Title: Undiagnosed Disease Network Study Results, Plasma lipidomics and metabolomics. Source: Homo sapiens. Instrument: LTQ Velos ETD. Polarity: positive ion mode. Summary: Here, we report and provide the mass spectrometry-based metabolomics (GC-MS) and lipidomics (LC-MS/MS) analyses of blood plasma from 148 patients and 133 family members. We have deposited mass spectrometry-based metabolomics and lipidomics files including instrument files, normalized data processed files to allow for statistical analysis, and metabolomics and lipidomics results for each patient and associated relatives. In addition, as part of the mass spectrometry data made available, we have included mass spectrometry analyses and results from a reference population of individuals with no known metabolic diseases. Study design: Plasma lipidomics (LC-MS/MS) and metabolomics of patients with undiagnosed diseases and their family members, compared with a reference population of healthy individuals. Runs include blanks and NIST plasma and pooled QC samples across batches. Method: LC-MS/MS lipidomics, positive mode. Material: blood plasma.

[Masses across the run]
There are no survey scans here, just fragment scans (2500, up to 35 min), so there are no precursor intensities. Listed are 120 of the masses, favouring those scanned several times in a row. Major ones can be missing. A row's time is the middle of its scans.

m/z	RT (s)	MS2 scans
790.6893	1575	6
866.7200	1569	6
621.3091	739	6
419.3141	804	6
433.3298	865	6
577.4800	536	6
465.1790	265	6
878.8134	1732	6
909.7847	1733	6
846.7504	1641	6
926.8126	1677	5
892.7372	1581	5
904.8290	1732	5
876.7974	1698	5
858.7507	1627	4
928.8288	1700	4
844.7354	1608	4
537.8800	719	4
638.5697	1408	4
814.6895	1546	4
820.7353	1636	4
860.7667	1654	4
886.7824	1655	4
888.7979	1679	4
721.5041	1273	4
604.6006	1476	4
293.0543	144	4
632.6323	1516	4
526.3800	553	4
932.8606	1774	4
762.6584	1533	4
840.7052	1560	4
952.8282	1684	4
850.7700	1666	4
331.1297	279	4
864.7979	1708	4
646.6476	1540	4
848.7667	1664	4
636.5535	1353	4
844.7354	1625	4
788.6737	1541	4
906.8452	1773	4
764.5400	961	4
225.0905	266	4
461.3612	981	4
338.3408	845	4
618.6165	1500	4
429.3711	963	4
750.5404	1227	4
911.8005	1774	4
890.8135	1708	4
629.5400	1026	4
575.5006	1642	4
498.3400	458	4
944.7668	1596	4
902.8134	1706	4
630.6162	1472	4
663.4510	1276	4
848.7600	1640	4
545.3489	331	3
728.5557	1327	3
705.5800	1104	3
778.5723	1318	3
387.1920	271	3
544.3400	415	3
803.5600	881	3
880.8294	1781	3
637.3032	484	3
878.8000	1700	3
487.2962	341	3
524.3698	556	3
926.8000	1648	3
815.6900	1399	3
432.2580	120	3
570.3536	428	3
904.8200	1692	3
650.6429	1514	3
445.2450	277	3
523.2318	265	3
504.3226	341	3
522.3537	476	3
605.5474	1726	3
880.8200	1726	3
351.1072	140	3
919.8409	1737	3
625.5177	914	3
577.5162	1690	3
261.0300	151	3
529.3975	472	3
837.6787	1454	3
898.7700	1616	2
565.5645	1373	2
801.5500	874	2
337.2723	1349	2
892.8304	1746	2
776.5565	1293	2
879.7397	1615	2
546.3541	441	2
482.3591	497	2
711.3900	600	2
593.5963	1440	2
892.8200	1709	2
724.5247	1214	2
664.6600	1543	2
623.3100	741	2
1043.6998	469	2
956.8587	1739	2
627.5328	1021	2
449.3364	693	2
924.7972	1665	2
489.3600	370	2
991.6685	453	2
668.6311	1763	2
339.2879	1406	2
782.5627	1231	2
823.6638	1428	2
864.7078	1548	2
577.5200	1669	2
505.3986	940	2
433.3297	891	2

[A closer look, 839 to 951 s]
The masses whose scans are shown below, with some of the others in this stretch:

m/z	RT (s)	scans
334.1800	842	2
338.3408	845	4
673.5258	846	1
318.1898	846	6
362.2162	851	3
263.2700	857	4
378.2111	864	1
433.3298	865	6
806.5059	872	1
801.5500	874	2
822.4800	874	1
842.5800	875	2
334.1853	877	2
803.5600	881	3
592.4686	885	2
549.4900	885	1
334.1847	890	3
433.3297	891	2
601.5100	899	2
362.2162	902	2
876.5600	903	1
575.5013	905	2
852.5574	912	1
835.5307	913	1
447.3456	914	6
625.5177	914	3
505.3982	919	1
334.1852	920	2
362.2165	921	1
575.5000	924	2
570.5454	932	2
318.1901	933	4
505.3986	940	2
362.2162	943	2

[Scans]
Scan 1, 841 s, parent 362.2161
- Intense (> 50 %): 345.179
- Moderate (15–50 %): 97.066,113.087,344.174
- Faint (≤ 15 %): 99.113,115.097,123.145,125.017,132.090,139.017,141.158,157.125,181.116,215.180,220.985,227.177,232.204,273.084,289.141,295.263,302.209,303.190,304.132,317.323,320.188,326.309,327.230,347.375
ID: Ion formula probably C17H32NO7+. A better scan would help confirm this.

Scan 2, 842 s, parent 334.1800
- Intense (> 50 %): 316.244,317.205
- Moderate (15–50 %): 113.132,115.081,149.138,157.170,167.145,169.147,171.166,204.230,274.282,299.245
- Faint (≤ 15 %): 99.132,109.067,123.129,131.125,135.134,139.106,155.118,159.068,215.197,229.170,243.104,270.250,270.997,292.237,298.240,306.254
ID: Small ions: 155.118 C8H15N2O+, 113.132 C8H17+.

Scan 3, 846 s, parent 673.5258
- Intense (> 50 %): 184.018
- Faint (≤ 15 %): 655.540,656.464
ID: Ion formula C37H74N2O6P+; adduct and structure open. A better scan would help confirm this.

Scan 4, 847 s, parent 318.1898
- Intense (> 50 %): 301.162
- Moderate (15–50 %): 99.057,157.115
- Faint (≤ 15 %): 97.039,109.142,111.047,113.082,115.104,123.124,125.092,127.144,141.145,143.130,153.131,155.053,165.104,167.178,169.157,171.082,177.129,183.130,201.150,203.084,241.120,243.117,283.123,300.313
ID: Ion formula probably C15H28NO6+. A better scan would help confirm this.

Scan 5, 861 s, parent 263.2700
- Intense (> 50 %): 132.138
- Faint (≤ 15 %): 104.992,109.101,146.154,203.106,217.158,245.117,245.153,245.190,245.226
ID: Ion formula probably C14H35N2O2+. Estimated probability 0.74.
Fragment ions:
- 132.138 C7H18NO+

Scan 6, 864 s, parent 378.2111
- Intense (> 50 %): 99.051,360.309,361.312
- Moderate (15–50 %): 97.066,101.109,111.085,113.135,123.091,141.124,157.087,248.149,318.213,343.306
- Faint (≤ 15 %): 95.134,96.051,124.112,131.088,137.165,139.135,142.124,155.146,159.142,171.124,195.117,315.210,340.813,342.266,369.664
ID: Small ions: 124.112 C8H14N+, 123.091 C7H11N2+.

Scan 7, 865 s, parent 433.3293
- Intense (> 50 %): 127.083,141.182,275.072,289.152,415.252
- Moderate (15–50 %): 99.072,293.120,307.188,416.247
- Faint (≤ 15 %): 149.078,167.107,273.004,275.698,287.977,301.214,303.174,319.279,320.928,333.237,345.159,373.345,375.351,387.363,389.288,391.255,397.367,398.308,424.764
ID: Ion formula probably C27H45O4+. Some main peaks are unassigned, so the spectrum may be mixed.

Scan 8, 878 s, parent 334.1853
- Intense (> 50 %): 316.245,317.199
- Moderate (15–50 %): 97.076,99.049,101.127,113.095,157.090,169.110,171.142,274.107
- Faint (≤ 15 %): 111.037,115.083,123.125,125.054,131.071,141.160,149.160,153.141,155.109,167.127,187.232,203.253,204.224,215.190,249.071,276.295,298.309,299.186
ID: Small ions: 97.076 C5H9N2+.

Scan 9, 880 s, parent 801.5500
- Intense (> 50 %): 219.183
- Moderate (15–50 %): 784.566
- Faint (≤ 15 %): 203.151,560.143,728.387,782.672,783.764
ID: Tentatively Irganox 3114, CC(C)(C)c1cc(Cn2c(=O)n(Cc3cc(C(C)(C)C)c(O)c(C(C)(C)C)c3)c(=O)n(Cc3cc(C(C)(C)C)c(O)c(C(C)(C)C)c3)c2=O)cc(C(C)(C)C)c1O or a related isomer (C48H69N3O6, [M+NH4]+). A better scan would help confirm this. Estimated probability 0.67.
Ranked candidates for C48H69N3O6 [M+NH4]+:
- Irganox 3114, CC(C)(C)c1cc(Cn2c(=O)n(Cc3cc(C(C)(C)C)c(O)c(C(C)(C)C)c3)c(=O)n(Cc3cc(C(C)(C)C)c(O)c(C(C)(C)C)c3)c2=O)cc(C(C)(C)C)c1O (31%)
- none of these (69%)

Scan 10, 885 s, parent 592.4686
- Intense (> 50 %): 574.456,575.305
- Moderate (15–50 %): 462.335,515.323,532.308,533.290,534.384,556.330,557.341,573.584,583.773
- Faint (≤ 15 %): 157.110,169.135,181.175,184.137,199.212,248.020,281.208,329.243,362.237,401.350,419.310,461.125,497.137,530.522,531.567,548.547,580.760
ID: Ion formula C32H67NO6P+; adduct and structure open. A better scan would help confirm this.

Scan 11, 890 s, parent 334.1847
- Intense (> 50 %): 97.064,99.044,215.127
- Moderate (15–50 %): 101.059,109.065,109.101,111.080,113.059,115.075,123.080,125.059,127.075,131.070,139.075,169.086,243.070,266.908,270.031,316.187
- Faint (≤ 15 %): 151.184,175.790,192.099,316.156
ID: Ion formula probably C15H28NO7+. This spectrum alone may not be enough to confirm it. Estimated probability 0.82.
Fragment ions:
- 215.127 C11H19O4+
- 169.086 C9H13O3+
- 139.075 C8H11O2+
- 131.070 C6H11O3+
- 127.075 C7H11O2+
- 125.059 C7H9O2+
- 123.080 C8H11O+
- 115.075 C6H11O2+
- 113.059 C6H9O2+
- 111.080 C7H11O+
- 109.101 C8H13+
- 109.065 C7H9O+
- 101.059 C5H9O2+
- 99.044 C5H7O2+
- 97.064 C6H9O+

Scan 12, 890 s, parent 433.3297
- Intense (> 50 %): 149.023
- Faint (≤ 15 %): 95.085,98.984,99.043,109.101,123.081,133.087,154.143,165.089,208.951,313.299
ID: Ion C27H45O4+, likely [M+H]+ of C27H44O4; structure open. Estimated probability 0.74. Likely class: Benzene and substituted derivatives. A better scan would help confirm this.
Fragment ions:
- 149.023 C8H5O3+

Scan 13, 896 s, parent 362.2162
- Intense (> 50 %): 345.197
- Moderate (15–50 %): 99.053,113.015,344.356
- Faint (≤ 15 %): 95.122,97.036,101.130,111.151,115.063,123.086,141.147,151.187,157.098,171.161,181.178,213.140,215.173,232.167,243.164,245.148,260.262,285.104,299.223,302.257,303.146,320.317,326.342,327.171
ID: Ion formula C17H32NO7+; adduct and structure open. A better scan would help confirm this.

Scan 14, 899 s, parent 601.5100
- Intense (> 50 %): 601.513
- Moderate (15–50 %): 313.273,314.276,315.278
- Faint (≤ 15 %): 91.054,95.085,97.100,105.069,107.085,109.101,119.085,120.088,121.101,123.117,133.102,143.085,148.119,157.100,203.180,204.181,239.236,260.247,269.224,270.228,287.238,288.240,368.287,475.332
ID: Small ions: 143.085 C11H11+, 123.117 C9H15+, 121.101 C9H13+, 119.085 C9H11+, 109.101 C8H13+, 107.085 C8H11+, 105.069 C8H9+, 97.100 C7H13+, 95.085 C7H11+, 91.054 C7H7+.

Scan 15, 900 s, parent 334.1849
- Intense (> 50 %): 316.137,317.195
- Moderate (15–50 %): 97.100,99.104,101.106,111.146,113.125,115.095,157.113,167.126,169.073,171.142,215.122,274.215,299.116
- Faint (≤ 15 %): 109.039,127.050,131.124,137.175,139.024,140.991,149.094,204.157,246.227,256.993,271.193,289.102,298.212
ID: Small ions: 127.050 C5H7N2O2+, 109.039 C5H5N2O+, 97.100 C7H13+.

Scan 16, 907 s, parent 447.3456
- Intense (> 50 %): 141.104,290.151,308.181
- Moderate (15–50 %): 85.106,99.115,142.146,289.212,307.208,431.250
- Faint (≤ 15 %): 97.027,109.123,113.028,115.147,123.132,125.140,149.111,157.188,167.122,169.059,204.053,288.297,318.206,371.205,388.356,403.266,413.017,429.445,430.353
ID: Ion formula probably C28H47O4+. Some main peaks are unassigned, so the spectrum may be mixed.

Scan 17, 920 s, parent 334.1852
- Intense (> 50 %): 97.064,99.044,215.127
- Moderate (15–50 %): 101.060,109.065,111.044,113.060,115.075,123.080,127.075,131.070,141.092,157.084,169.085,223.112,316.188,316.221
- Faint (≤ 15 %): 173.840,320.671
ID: Ion formula probably C15H28NO7+. A better scan would help confirm this. Estimated probability 0.75.
Fragment ions:
- 215.127 C11H19O4+
- 169.085 C9H13O3+
- 141.092 C8H13O2+
- 131.070 C6H11O3+
- 127.075 C7H11O2+
- 123.080 C8H11O+
- 115.075 C6H11O2+
- 113.060 C6H9O2+
- 111.044 C6H7O2+
- 109.065 C7H9O+
- 101.060 C5H9O2+
- 99.044 C5H7O2+
- 97.064 C6H9O+

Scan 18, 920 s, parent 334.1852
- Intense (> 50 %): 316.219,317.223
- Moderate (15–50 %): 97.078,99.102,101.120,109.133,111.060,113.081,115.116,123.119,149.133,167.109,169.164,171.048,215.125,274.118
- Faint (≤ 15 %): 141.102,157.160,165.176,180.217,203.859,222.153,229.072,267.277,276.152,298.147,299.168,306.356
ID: Ion formula probably C15H28NO7+. A better scan would help confirm this.

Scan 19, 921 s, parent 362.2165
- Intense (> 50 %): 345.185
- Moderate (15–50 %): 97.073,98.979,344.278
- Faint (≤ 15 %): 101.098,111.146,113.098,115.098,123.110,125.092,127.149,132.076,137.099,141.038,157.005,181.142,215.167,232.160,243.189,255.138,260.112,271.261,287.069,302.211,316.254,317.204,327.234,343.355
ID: Ion formula C17H32NO7+; adduct and structure open. A better scan would help confirm this.

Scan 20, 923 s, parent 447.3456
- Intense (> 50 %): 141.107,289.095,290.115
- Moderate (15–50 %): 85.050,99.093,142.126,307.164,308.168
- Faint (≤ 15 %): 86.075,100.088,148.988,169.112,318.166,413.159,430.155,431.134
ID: Ion formula probably C28H47O4+. A better scan would help confirm this. Some main peaks are unassigned, so the spectrum may be mixed.

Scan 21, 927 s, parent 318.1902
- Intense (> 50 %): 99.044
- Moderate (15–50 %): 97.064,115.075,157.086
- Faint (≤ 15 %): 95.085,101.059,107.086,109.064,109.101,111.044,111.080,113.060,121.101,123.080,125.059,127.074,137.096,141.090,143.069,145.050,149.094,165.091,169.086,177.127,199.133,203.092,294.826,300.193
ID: Ion C15H28NO6+, likely [M+NH4]+ of C15H24O6; structure open. Estimated probability 0.87.
Fragment ions:
- 169.086 C9H13O3+
- 157.086 C8H13O3+
- 141.090 C8H13O2+
- 125.059 C7H9O2+
- 123.080 C8H11O+
- 115.075 C6H11O2+
- 113.060 C6H9O2+
- 111.044 C6H7O2+
- 109.064 C7H9O+
- 101.059 C5H9O2+
- 99.044 C5H7O2+
- 97.064 C6H9O+
- 95.085 C7H11+
Ranked candidates for C15H24O6 [M+NH4]+:
- CC=COC1C(C2COC(C)(C)O2)OC2OC(C)(C)OC21 (11%)
- none of these (89%)

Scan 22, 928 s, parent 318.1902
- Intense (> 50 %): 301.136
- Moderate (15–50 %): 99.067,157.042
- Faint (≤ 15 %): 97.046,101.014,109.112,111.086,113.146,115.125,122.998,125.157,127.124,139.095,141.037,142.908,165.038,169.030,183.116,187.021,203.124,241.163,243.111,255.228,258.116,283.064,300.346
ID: Ion formula C15H28NO6+; adduct and structure open. A better scan would help confirm this. Some main peaks are unassigned, so the spectrum may be mixed.

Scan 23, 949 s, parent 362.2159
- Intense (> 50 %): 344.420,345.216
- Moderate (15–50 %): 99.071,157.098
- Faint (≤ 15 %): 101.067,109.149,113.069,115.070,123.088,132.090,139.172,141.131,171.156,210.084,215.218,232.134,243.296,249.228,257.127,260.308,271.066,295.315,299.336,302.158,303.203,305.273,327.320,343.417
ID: Ion formula C17H32NO7+; adduct and structure open. A better scan would help confirm this.

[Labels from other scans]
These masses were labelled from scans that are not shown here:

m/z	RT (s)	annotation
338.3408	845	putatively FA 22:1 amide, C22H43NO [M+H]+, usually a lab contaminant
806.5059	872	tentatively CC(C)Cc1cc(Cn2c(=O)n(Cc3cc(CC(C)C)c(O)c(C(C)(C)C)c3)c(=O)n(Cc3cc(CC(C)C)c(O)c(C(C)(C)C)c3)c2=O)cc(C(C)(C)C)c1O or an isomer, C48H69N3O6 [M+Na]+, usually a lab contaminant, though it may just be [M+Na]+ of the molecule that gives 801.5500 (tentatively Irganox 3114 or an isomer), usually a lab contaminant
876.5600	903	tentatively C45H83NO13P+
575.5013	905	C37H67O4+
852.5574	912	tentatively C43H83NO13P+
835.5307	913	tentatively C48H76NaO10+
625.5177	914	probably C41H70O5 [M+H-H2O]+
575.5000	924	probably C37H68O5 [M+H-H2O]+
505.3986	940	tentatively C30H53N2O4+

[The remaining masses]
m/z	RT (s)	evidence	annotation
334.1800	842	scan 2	unlabelled
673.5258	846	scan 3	probably C37H74N2O6P+
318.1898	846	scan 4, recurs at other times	tentatively C15H28NO6+ (perhaps background, or a peak's tail)
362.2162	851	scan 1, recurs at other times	tentatively C17H32NO7+ (perhaps background, or a peak's tail)
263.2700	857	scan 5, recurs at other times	tentatively C14H35N2O2+ (perhaps background, or a peak's tail)
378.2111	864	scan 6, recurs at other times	unlabelled (perhaps background, or a peak's tail)
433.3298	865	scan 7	tentatively C27H45O4+ (the spectrum may be mixed)
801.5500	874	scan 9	tentatively Irganox 3114 or an isomer, C48H69N3O6 [M+NH4]+, usually a lab contaminant
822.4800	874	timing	probably [M+K]+ of the molecule that gives 801.5500 (tentatively Irganox 3114 or an isomer), usually a lab contaminant
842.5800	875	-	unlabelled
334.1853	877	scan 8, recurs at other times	unlabelled (perhaps background, or a peak's tail)
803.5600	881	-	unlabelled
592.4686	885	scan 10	probably C32H67NO6P+
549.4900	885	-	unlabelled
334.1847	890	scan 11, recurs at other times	tentatively C15H28NO7+ (perhaps background, or a peak's tail)
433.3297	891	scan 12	probably C27H44O4 [M+H]+
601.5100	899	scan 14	unlabelled
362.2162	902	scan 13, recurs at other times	probably C17H32NO7+ (perhaps background, or a peak's tail)
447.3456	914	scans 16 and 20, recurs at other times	tentatively C28H47O4+ (the spectrum may be mixed) (perhaps background, or a peak's tail)
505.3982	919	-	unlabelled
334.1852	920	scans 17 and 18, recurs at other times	tentatively C15H28NO7+ (perhaps background, or a peak's tail)
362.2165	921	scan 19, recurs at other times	probably C17H32NO7+ (perhaps background, or a peak's tail)
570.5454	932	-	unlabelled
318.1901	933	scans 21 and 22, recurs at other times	probably C15H24O6 [M+NH4]+ (perhaps background, or a peak's tail)
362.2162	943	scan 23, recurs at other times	probably C17H32NO7+ (perhaps background, or a peak's tail)

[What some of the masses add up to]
- At 874 s, 2 masses probably come from one molecule, tentatively Irganox 3114 or an isomer (C48H69N3O6), usually a lab contaminant: 801.5500 [M+NH4]+ and 822.4800 [M+K]+.